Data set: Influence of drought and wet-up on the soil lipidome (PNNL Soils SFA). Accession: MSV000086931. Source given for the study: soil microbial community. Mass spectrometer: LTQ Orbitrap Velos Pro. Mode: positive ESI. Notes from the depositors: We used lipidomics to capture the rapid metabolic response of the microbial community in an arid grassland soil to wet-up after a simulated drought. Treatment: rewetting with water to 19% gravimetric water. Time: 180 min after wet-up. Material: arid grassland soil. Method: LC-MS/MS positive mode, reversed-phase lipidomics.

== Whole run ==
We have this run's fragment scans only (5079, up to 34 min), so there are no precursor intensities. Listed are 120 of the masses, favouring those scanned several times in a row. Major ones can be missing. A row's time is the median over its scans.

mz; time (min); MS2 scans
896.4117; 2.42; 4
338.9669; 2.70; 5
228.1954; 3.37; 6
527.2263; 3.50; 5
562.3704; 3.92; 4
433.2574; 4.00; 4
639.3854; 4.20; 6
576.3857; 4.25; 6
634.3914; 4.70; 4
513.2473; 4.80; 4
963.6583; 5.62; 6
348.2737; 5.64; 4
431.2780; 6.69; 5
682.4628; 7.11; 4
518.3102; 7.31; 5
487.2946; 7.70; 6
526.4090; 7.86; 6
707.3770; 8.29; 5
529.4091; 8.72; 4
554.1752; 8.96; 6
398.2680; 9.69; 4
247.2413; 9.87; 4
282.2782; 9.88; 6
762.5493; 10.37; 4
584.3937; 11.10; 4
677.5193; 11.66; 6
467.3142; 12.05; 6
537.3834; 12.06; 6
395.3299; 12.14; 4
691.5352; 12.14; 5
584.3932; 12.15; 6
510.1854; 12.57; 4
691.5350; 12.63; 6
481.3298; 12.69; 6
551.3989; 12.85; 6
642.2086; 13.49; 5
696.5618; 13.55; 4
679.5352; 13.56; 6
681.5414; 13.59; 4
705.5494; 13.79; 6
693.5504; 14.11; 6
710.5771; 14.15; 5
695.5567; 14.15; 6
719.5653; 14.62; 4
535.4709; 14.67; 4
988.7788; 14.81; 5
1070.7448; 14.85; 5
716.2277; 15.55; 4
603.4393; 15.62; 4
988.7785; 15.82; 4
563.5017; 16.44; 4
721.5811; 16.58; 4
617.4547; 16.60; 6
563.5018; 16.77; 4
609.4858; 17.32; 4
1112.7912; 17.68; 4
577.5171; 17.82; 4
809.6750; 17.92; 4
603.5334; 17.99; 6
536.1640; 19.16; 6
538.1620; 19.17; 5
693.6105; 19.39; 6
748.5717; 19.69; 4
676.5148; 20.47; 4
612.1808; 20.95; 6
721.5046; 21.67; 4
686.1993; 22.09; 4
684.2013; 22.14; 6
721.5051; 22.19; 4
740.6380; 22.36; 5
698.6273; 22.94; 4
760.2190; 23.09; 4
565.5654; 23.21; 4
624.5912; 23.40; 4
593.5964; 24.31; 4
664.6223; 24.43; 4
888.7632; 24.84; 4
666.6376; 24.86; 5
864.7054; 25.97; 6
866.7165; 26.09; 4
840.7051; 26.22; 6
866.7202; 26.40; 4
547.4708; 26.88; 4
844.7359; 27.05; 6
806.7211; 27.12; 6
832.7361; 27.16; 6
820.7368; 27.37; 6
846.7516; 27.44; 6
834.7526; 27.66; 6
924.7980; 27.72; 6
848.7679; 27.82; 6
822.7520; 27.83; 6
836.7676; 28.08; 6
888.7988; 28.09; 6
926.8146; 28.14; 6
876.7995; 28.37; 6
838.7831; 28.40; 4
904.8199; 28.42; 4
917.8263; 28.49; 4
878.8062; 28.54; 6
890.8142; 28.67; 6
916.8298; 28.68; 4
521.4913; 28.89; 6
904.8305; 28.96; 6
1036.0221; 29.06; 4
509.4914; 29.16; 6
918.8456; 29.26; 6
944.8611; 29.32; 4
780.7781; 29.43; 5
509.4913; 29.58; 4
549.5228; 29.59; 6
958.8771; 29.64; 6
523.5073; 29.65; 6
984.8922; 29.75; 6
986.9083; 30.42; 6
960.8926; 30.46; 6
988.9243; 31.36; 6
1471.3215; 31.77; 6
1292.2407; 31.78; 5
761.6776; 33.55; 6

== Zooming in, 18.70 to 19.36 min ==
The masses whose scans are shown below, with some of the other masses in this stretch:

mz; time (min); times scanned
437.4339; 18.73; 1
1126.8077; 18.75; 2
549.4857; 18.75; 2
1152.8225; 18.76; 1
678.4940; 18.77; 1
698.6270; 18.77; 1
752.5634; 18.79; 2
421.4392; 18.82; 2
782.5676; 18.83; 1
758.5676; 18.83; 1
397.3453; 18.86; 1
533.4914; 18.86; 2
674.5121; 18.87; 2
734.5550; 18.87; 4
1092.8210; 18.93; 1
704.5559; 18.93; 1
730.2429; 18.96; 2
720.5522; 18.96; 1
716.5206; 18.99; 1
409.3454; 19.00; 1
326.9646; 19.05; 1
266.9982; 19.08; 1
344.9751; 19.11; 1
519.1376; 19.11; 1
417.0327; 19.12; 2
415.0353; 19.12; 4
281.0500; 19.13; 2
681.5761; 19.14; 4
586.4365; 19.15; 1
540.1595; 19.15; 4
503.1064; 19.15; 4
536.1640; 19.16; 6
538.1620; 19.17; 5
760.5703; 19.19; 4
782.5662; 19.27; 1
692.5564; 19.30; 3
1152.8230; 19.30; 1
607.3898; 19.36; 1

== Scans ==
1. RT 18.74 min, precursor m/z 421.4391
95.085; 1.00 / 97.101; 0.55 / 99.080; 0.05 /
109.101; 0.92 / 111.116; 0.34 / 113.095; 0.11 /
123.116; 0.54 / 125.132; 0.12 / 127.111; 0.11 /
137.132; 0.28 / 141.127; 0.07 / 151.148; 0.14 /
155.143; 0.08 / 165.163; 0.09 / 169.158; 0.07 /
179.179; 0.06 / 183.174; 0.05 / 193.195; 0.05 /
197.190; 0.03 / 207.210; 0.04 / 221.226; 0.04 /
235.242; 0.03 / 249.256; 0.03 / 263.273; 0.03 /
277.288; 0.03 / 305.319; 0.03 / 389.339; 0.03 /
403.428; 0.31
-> Ion C29H57O+, likely [M+H]+ of C29H56O; structure open.
Peak assignments: 95.085: C7H11+ | 97.101: C7H13+ | 99.080: C6H11O+ | 109.101: C8H13+ | 111.116: C8H15+ | 113.095: C7H13O+ | 123.116: C9H15+ | 125.132: C9H17+ | 127.111: C8H15O+ | 137.132: C10H17+ | 141.127: C9H17O+ | 151.148: C11H19+ | 155.143: C10H19O+ | 165.163: C12H21+ | 169.158: C11H21O+ | 179.179: C13H23+ | 183.174: C12H23O+ | 193.195: C14H25+ | 403.428: C29H55+ (H2O lost)
Candidates for C29H56O [M+H]+, with the chance of each: nonacos-10-en-2-one, CCCCCCCCCCCCCCCCCCC=CCCCCCCCC(C)=O: 0.18 | none of these: 0.82

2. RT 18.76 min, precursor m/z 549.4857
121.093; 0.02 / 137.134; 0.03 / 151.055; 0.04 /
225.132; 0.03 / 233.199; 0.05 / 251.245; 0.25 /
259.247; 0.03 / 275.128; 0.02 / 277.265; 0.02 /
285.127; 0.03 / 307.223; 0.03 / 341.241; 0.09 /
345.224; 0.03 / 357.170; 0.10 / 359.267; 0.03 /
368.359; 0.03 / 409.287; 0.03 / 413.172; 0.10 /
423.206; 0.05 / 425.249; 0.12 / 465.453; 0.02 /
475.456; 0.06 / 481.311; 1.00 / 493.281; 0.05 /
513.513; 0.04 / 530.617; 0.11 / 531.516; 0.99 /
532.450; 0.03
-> Ion formula C35H65O4+; adduct and structure open. This scan alone may not settle the call. Much of the strong signal is not assigned to this ion.

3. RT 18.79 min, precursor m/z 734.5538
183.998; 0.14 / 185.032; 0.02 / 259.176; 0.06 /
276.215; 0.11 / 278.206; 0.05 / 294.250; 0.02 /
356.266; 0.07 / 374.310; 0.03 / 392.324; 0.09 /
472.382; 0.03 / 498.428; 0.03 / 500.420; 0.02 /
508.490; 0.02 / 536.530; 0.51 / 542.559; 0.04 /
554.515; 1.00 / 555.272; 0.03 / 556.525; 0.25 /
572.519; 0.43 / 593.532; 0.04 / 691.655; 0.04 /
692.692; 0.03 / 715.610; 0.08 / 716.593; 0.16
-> Ion formula C43H76NO8+; adduct and structure open. This scan alone may not settle the call.

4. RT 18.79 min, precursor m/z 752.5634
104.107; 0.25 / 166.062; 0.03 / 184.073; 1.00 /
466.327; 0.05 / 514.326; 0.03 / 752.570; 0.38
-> Low-mass fragments fit 104.107 C5H14NO+. Possible markers: 104.107 (choline). Tentative formulas, best first: C41H79NNaO9+ 0.23.

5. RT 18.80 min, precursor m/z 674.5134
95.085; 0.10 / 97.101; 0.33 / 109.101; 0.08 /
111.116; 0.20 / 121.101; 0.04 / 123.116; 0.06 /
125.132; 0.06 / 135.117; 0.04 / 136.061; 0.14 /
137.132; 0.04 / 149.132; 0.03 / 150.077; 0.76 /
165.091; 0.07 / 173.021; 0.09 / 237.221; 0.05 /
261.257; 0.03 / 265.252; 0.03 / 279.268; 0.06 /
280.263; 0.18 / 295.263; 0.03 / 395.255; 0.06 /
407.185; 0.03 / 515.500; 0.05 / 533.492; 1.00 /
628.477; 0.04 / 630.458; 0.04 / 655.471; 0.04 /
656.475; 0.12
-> Ion C37H73NO7P+, likely [M+H]+ of C37H72NO7P; structure open. Class: Glycerophospholipids.
Peak assignments: 95.085: C7H11+ | 97.101: C7H13+ | 109.101: C8H13+ | 111.116: C8H15+ | 121.101: C9H13+ | 123.116: C9H15+ | 125.132: C9H17+ | 165.091: C10H13O2+ | 173.021: C3H10O6P+ | 237.221: C16H29O+ | 279.268: C19H35O+ | 280.263: C18H34NO+ | 395.255: C19H40O6P+ | 515.500: C32H67O4+ | 533.492: C35H65O3+ | 656.475: C37H69O7P+•

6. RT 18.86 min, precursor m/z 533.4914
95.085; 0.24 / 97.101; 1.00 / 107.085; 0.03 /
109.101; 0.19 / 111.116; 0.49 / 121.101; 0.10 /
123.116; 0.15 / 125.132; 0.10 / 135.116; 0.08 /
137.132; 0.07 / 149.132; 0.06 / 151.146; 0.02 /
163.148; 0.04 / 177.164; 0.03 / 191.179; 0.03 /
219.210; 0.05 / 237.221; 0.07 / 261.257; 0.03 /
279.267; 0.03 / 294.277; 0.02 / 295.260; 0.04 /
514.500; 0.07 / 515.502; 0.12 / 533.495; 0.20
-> Tentative composition C35H65O3+.
Peak assignments: 95.085: C7H11+ | 97.101: C7H13+ | 109.101: C8H13+ | 111.116: C8H15+ | 121.101: C9H13+ | 123.116: C9H15+ | 125.132: C9H17+ | 135.116: C10H15+ | 137.132: C10H17+ | 149.132: C11H17+ | 219.210: C16H27+ | 237.221: C16H29O+ | 533.495: C35H65O3+ precursor

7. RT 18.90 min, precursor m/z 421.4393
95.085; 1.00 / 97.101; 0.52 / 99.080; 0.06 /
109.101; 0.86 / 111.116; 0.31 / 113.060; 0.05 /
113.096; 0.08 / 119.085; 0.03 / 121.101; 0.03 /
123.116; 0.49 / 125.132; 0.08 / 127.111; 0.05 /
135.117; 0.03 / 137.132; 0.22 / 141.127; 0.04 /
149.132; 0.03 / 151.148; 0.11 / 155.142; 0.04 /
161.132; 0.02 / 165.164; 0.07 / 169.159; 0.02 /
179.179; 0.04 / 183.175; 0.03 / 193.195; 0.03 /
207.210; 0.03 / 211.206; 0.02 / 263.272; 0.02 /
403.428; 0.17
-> Ion C29H57O+, likely [M+H]+ of C29H56O; structure open.
Peak assignments: 95.085: C7H11+ | 97.101: C7H13+ | 99.080: C6H11O+ | 109.101: C8H13+ | 111.116: C8H15+ | 113.096: C7H13O+ | 123.116: C9H15+ | 125.132: C9H17+ | 127.111: C8H15O+ | 137.132: C10H17+ | 151.148: C11H19+ | 155.142: C10H19O+ | 165.164: C12H21+ | 179.179: C13H23+ | 403.428: C29H55+ (H2O lost)
Candidates for C29H56O [M+H]+, with the chance of each: nonacos-10-en-2-one, CCCCCCCCCCCCCCCCCCC=CCCCCCCCC(C)=O: 0.18 | none of these: 0.82

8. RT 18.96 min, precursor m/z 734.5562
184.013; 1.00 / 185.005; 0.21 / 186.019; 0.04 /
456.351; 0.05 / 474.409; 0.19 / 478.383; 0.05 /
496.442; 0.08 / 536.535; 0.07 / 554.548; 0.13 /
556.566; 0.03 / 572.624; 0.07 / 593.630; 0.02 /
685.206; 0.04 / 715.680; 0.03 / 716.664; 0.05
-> Tentative composition C43H76NO8+. This scan alone may not settle the call. Much of the strong signal is not assigned to this ion.

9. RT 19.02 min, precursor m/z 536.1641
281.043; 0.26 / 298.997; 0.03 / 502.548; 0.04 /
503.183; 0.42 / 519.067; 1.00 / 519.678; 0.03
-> Likely siloxane background ion. This scan alone may not settle the call.

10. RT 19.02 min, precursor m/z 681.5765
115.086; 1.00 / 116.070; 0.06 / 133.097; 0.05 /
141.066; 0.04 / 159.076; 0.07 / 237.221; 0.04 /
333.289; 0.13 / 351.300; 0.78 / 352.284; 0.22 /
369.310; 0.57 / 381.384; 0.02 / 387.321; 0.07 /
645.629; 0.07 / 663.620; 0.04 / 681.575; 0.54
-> [M+H]+ of C40H76N2O6; a weak lead is CCCCCCCCCCCCCC(CC(=O)NC(CCCN)C(=O)O)OC(=O)CC(O)CCCCCCCC1CC1CCCCCC or something close to it. Class: Carboxylic acids and derivatives.
Peak assignments: 115.086: C5H11N2O+ | 116.070: C5H10NO2+ | 133.097: C5H13N2O2+ | 159.076: C6H11N2O3+ | 333.289: C21H37N2O+ | 351.300: C21H39N2O2+ | 352.284: C21H38NO3+ | 369.310: C21H41N2O3+ | 387.321: C21H43N2O4+ | 681.575: C40H77N2O6+ precursor

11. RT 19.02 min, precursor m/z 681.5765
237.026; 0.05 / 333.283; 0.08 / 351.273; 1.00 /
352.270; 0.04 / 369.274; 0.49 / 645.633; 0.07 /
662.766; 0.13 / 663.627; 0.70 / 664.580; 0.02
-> [M+H]+ of C40H76N2O6; a weak lead is CCCCCCCCCCCCCC(CC(=O)NC(CCCN)C(=O)O)OC(=O)CC(O)CCCCCCCC1CC1CCCCCC or something close to it. Class: Carboxylic acids and derivatives. This scan alone may not settle the call.
Peak assignments: 351.273: C18H39O6+ | 369.274: C20H37N2O4+

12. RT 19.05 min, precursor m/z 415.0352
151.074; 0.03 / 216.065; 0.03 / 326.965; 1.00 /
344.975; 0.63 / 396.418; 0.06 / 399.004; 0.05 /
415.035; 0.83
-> Likely inorganic or metal-containing ion.

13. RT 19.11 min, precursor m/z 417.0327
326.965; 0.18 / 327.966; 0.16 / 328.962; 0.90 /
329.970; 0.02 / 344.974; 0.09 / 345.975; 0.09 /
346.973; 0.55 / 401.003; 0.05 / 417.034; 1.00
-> Likely inorganic or metal-containing ion.

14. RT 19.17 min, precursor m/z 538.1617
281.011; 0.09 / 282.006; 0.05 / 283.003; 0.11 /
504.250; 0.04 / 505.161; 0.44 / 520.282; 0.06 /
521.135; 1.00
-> Mass differences fit NH3 to 521.135. Tentative formulas, best first: C21H27F3N3O10+ 0.15.

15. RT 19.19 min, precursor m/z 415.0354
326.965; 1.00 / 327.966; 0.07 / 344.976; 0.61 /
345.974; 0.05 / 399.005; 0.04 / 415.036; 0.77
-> Likely inorganic or metal-containing ion.

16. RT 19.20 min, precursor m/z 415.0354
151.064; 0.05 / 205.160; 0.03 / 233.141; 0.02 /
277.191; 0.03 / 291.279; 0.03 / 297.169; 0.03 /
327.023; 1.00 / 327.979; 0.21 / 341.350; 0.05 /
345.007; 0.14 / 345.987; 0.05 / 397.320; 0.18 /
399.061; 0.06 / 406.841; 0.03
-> Likely inorganic or metal-containing ion. This scan alone may not settle the call.

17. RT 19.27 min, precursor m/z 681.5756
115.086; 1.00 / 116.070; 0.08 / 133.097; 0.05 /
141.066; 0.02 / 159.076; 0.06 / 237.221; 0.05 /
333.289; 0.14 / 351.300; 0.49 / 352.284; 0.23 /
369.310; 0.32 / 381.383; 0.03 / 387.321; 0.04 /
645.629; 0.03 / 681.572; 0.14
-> [M+H]+ of C40H76N2O6; a weak lead is CCCCCCCCCCCCCC(CC(=O)NC(CCCN)C(=O)O)OC(=O)CC(O)CCCCCCCC1CC1CCCCCC or something close to it. Class: Carboxylic acids and derivatives.
Peak assignments: 115.086: C5H11N2O+ | 116.070: C5H10NO2+ | 133.097: C5H13N2O2+ | 159.076: C6H11N2O3+ | 237.221: C16H29O+ | 333.289: C21H37N2O+ | 351.300: C21H39N2O2+ | 352.284: C21H38NO3+ | 369.310: C21H41N2O3+ | 681.572: C40H77N2O6+ precursor

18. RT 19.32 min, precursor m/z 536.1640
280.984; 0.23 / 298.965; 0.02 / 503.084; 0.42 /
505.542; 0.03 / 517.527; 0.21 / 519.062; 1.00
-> Likely siloxane background ion. This scan alone may not settle the call.

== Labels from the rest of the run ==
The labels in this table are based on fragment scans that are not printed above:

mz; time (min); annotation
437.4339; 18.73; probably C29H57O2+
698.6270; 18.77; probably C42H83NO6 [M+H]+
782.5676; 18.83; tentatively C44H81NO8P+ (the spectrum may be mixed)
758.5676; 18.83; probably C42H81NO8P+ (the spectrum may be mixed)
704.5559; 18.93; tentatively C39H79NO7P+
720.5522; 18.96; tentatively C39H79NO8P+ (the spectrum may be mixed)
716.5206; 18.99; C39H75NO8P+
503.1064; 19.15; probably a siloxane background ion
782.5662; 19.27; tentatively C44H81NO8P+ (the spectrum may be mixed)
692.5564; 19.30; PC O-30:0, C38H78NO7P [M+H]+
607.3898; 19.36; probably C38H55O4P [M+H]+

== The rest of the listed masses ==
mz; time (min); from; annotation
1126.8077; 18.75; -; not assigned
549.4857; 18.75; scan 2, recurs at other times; probably C35H65O4+ (the spectrum may be mixed) (perhaps background, or a peak's tail)
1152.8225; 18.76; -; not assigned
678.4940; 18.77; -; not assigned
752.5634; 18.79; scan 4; not assigned
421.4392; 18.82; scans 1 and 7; probably C29H56O [M+H]+
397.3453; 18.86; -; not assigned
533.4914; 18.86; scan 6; tentatively C35H65O3+
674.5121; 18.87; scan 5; probably C37H72NO7P [M+H]+
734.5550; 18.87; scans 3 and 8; probably C43H76NO8+
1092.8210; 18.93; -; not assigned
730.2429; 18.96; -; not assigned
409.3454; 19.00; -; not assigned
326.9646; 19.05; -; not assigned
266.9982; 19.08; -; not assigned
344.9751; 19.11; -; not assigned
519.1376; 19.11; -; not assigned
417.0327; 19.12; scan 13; probably an inorganic or metal-containing ion
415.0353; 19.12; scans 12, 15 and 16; probably an inorganic or metal-containing ion
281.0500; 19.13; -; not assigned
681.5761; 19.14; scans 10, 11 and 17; tentatively CCCCCCCCCCCCCC(CC(=O)NC(CCCN)C(=O)O)OC(=O)CC(O)CCCCCCCC1CC1CCCCCC or an isomer, C40H76N2O6 [M+H]+
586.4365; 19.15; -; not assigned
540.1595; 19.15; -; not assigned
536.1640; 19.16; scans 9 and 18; probably a siloxane background ion
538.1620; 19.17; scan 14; not assigned
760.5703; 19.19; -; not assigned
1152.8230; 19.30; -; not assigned